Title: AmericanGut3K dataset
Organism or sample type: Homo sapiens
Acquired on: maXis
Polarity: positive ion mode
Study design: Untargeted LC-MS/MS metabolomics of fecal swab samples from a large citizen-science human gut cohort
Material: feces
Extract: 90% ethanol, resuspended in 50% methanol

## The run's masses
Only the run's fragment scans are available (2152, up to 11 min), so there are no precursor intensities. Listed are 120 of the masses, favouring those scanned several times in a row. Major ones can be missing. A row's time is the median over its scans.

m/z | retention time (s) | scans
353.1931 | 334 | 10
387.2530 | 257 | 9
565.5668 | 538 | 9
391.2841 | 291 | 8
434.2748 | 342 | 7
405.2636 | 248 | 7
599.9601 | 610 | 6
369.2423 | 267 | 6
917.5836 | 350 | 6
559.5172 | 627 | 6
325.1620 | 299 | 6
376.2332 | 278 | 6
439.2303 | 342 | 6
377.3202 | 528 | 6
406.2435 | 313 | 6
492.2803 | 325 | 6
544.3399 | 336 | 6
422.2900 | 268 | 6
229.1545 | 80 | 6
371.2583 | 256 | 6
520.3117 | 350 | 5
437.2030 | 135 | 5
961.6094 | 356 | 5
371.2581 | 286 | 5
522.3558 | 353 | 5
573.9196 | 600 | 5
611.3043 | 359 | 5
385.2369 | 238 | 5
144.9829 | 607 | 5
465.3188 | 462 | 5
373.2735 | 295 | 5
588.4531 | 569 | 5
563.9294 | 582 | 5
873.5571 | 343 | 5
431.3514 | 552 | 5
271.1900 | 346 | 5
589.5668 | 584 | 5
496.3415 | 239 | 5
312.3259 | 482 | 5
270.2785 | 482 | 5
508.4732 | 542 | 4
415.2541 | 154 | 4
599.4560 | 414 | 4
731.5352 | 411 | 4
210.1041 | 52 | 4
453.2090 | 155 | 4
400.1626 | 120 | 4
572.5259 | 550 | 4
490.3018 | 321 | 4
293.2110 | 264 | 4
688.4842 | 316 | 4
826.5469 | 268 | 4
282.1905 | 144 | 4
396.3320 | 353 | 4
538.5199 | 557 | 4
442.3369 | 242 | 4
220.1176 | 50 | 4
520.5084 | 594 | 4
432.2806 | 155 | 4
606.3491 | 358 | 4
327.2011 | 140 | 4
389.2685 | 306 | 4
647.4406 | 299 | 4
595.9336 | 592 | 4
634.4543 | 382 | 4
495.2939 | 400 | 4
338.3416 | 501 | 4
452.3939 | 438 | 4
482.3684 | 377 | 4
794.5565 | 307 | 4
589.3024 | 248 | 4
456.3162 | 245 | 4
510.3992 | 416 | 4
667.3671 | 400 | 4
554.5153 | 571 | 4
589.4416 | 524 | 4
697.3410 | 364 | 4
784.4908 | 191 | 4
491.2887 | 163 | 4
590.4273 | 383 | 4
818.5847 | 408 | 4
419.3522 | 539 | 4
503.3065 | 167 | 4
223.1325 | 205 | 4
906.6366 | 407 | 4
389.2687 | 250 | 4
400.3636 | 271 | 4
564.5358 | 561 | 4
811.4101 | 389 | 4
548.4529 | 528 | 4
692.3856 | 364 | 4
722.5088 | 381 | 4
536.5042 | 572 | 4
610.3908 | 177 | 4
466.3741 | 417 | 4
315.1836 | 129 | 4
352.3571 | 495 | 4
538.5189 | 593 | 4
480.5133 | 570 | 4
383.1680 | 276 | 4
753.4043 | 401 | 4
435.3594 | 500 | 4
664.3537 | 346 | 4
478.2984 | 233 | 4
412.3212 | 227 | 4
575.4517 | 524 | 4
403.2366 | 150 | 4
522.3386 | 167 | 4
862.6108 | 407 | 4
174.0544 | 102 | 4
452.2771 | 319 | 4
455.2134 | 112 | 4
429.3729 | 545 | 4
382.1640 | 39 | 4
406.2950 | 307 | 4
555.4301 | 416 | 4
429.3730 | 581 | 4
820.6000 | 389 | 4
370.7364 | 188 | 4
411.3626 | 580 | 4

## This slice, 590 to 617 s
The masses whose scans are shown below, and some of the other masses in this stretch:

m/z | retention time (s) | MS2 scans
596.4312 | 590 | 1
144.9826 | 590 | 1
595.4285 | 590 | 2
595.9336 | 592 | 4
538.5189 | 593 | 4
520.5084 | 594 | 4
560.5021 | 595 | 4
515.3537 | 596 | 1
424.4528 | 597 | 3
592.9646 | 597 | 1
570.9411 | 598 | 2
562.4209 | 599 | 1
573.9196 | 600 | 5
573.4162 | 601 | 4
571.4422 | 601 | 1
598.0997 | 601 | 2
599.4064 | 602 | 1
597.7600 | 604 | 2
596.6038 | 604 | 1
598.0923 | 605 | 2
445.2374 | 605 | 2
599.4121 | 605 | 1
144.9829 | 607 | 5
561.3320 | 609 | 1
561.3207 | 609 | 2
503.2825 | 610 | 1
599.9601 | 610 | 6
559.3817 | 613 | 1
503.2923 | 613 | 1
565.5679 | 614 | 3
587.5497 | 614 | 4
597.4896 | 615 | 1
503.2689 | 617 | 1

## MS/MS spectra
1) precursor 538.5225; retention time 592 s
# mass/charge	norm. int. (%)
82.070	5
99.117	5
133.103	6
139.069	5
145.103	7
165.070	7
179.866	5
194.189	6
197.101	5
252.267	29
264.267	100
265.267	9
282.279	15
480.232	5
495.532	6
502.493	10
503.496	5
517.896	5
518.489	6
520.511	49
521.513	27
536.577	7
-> Level 3: C34H67NO3 | [M+H]+ | Cer 18:1;O2/16:0 or isomer. Double-bond positions are not determined. Compound class: ceramide.
Annotated peaks: 252.267: C17H34N+; 264.267: C18H34N+; 282.279: C18H36NO+; 520.511: C34H66NO2+ (H2O lost)

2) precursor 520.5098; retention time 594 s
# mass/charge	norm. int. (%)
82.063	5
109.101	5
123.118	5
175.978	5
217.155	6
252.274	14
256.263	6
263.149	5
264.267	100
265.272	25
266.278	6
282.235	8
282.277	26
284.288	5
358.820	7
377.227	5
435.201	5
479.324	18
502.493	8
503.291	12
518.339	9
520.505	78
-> Appears at about the same time as scan 1, and together they fit one molecule, C34H67NO3, as [M+H]+ there and [M+H-H2O]+ here. The ion is then C34H66NO2+.
Annotated peaks: 109.101: C8H13+; 123.118: C9H15+; 256.263: C16H34NO+; 264.267: C18H34N+; 282.277: C18H36NO+; 520.505: C34H66NO2+ (precursor)

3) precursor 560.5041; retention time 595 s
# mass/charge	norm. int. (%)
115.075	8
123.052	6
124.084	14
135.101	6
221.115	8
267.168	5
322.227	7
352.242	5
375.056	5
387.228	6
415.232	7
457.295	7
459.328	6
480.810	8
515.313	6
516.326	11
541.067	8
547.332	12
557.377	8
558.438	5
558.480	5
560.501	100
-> Elutes with scan 1, and the two masses fit one molecule, C34H67NO3, as [M+H]+ there and [M+Na]+ here. Without that clue: Best ion formula, uncertain: C36H66NO3+. A better scan would help confirm this.

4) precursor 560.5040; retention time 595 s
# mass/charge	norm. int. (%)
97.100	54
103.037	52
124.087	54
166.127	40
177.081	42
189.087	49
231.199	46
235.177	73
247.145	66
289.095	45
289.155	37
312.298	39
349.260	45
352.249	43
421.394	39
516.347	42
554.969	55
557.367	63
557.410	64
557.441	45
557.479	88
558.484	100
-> Elutes with scan 1, and the two masses fit one molecule, C34H67NO3, as [M+H]+ there and [M+Na]+ here. Without that clue: Best ion formula, uncertain: C36H66NO3+. A better scan would help confirm this.

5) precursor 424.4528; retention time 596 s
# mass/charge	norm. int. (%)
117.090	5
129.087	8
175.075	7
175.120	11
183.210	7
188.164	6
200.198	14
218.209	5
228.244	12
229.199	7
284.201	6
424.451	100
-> Ion formula C28H58NO+; adduct and structure open. A better scan would help confirm this.

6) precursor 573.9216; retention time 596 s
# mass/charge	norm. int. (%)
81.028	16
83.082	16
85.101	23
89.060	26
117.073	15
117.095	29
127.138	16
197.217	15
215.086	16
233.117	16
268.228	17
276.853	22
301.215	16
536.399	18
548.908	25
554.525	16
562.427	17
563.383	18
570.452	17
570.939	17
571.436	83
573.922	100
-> Fragments with one fitting formula: 89.060 C4H9O2+, 85.101 C6H13+. Possible markers: 89.060 (polyethylene glycol unit).

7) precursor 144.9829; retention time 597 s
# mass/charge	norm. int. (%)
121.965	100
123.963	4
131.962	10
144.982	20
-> Likely inorganic or metal-containing ion. (p = 0.80)

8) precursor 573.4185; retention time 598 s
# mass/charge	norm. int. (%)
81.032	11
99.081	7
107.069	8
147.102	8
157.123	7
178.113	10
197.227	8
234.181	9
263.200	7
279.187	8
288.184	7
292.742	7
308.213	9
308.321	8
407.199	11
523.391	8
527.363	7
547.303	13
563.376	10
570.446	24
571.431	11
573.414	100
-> Fragments with one fitting formula: 157.123 C9H17O2+, 147.102 C7H15O3+, 99.081 C6H11O+.

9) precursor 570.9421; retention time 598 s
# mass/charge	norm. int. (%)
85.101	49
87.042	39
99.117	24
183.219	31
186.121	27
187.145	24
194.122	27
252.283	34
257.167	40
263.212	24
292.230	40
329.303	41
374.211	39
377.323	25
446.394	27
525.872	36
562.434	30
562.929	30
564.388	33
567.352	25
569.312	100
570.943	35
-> Fragments with one fitting formula: 99.117 C7H15+, 85.101 C6H13+.

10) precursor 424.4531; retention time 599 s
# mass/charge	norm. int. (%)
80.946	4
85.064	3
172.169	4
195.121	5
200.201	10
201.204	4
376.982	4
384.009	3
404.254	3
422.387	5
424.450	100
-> Best ion formula, uncertain: C28H58NO+. A better scan would help confirm this.

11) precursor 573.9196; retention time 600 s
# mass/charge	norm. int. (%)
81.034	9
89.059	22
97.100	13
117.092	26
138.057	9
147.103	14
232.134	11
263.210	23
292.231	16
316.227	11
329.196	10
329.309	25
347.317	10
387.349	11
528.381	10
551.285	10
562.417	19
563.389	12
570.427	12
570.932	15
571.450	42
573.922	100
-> Fragments with one fitting formula: 97.100 C7H13+, 89.059 C4H9O2+, 81.034 C5H5O+. Possible markers: 89.059 (polyethylene glycol unit).

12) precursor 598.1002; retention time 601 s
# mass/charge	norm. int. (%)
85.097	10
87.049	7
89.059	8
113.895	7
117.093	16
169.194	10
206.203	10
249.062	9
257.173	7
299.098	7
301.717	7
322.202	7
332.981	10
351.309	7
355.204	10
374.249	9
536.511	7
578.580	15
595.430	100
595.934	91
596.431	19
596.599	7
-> Fragments with one fitting formula: 169.194 C12H25+, 89.059 C4H9O2+.

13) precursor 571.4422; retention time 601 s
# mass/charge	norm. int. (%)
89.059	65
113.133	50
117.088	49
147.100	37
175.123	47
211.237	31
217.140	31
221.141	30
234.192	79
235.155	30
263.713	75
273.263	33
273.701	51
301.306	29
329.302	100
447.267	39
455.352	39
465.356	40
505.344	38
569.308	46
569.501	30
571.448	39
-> Fragments with one fitting formula: 113.133 C8H17+, 89.059 C4H9O2+. Possible markers: 89.059 (polyethylene glycol unit).

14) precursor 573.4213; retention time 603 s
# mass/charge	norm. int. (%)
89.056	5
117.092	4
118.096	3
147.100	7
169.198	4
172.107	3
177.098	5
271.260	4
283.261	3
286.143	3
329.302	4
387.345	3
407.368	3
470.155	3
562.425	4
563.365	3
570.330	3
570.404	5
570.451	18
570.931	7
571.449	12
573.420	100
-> Fragments with one fitting formula: 172.107 C7H14N3O2+, 117.092 C6H13O2+.

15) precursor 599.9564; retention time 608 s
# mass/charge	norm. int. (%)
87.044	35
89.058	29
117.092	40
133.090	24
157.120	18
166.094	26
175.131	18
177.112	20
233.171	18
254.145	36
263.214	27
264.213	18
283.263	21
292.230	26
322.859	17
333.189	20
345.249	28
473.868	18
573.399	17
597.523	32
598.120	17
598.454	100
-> Fragments with one fitting formula: 87.044 C4H7O2+.

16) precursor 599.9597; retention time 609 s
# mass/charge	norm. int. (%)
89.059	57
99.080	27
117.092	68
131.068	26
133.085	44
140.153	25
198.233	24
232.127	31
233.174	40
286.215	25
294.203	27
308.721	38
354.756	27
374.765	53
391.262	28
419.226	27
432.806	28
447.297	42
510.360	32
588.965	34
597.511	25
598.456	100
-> Fragments with one fitting formula: 117.092 C6H13O2+, 99.080 C6H11O+, 89.059 C4H9O2+. Possible markers: 89.059 (polyethylene glycol unit).

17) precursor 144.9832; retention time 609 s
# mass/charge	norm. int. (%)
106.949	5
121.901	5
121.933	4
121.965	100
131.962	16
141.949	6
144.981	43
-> Best ion formula, uncertain: C5H2N2NaS+. A better scan would help confirm this. Much of the strong signal is not assigned to this ion.

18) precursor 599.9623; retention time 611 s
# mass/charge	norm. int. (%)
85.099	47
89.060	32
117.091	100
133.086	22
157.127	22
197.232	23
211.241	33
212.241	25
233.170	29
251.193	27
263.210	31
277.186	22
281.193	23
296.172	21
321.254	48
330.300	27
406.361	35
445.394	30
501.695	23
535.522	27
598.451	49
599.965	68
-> Fragments with one fitting formula: 133.086 C6H13O3+, 117.091 C6H13O2+, 89.060 C4H9O2+. Possible markers: 133.086 (polyethylene glycol unit), 89.060 (polyethylene glycol unit).

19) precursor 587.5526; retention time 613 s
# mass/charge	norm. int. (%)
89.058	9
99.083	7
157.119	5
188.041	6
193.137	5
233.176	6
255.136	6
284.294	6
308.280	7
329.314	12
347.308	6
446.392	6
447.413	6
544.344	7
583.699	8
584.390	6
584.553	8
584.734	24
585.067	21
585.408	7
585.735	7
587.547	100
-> Best ion formula, uncertain: C36H72N2NaO2+. This ion alone may not settle the call.

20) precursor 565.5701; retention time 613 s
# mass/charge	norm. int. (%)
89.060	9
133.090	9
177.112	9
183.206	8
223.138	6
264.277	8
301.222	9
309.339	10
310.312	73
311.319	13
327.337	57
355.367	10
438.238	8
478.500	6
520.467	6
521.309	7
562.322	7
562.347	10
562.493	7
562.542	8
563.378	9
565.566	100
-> Best ion formula, uncertain: C36H73N2O2+. A better scan would help confirm this.

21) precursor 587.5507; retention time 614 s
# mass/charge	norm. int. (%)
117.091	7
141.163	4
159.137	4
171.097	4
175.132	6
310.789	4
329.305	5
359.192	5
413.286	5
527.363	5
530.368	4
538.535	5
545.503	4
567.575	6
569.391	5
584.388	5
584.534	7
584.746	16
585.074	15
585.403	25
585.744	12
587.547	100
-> Best ion formula, uncertain: C36H72N2NaO2+. This ion alone may not settle the call.

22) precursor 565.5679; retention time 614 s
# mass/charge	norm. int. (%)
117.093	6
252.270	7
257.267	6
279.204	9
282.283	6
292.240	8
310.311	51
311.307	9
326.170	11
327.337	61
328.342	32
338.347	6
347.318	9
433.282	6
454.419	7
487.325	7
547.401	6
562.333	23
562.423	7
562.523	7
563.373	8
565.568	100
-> Best ion formula, uncertain: C36H73N2O2+. (p = 0.60). Likely class: Fatty Acyls.
Annotated peaks: 292.240: C19H32O2+•; 310.311: C20H40NO+; 311.307: C19H39N2O+; 327.337: C20H43N2O+; 565.568: C36H73N2O2+ (precursor)
Chance of each structure for C36H72N2O2 [M+H]+: N-[4-(hexadecanoylamino)butyl]hexadecanamide, CCCCCCCCCCCCCCCC(=O)NCCCCNC(=O)CCCCCCCCCCCCCCC (0.29); N-[2-(hexadecanoylamino)ethyl]octadecanamide, CCCCCCCCCCCCCCCCCC(=O)NCCNC(=O)CCCCCCCCCCCCCCC (0.20); not listed (0.51)

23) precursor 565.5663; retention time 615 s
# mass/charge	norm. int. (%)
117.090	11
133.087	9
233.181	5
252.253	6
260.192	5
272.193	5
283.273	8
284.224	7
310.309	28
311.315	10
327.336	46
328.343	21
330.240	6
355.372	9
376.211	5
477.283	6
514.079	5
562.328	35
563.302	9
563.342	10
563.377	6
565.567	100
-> Likely formula C36H72N2O2 ([M+H]+, ion C36H73N2O2+).

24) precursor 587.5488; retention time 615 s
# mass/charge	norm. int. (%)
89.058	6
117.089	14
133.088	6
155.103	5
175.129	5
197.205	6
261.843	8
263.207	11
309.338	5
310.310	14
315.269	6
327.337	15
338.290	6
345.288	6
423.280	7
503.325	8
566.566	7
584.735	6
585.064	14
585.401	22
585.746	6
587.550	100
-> Comes out with scan 23, and the two masses fit one molecule, C36H72N2O2, as [M+H]+ there and [M+Na]+ here. The ion is then C36H72N2NaO2+.

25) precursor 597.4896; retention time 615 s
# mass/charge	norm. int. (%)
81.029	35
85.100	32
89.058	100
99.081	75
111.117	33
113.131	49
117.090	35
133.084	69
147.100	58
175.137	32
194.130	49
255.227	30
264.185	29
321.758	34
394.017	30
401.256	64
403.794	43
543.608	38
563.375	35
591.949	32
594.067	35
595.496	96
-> Fragments with one fitting formula: 111.117 C8H15+, 99.081 C6H11O+.

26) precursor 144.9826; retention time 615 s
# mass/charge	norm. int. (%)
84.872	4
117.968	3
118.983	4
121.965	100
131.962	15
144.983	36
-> Ion formula C5H2N2NaS+; adduct and structure open. Much of the strong signal is not assigned to this ion.

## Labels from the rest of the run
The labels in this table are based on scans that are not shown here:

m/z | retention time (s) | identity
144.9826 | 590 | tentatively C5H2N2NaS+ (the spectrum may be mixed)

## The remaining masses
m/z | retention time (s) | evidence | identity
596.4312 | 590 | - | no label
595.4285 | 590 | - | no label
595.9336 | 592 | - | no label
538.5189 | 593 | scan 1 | tentatively Cer 18:1;O2/16:0 or an isomer, C34H67NO3 [M+H]+
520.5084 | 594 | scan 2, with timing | probably [M+H-H2O]+ of the molecule that gives 538.5189 (tentatively Cer 18:1;O2/16:0 or an isomer)
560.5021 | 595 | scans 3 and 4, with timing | tentatively C36H66NO3+, though it may just be [M+Na]+ of the molecule that gives 538.5189 (tentatively Cer 18:1;O2/16:0 or an isomer)
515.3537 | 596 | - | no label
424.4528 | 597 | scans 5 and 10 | probably C28H58NO+
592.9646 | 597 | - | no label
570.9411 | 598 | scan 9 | no label
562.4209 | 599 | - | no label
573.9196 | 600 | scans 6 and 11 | no label
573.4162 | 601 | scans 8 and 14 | no label
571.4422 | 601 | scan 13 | no label
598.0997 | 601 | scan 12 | no label
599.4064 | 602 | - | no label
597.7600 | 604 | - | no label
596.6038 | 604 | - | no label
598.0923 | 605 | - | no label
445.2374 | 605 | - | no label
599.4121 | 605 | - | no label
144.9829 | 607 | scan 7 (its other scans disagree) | probably an inorganic or metal-containing ion
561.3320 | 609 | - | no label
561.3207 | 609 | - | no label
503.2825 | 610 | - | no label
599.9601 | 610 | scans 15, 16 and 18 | no label
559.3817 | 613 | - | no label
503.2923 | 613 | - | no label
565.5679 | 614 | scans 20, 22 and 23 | probably C36H72N2O2 [M+H]+
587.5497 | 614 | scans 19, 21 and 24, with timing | probably [M+Na]+ of the molecule that gives 565.5679 (C36H72N2O2)
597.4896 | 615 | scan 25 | no label
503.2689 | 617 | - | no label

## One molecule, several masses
- At 593 s, 2 masses probably come from one molecule, tentatively Cer 18:1;O2/16:0 or an isomer (C34H67NO3): 538.5189 [M+H]+ and 520.5084 [M+H-H2O]+.
- At 614 s, 2 masses probably come from one molecule, C36H72N2O2: 565.5679 [M+H]+ and 587.5497 [M+Na]+.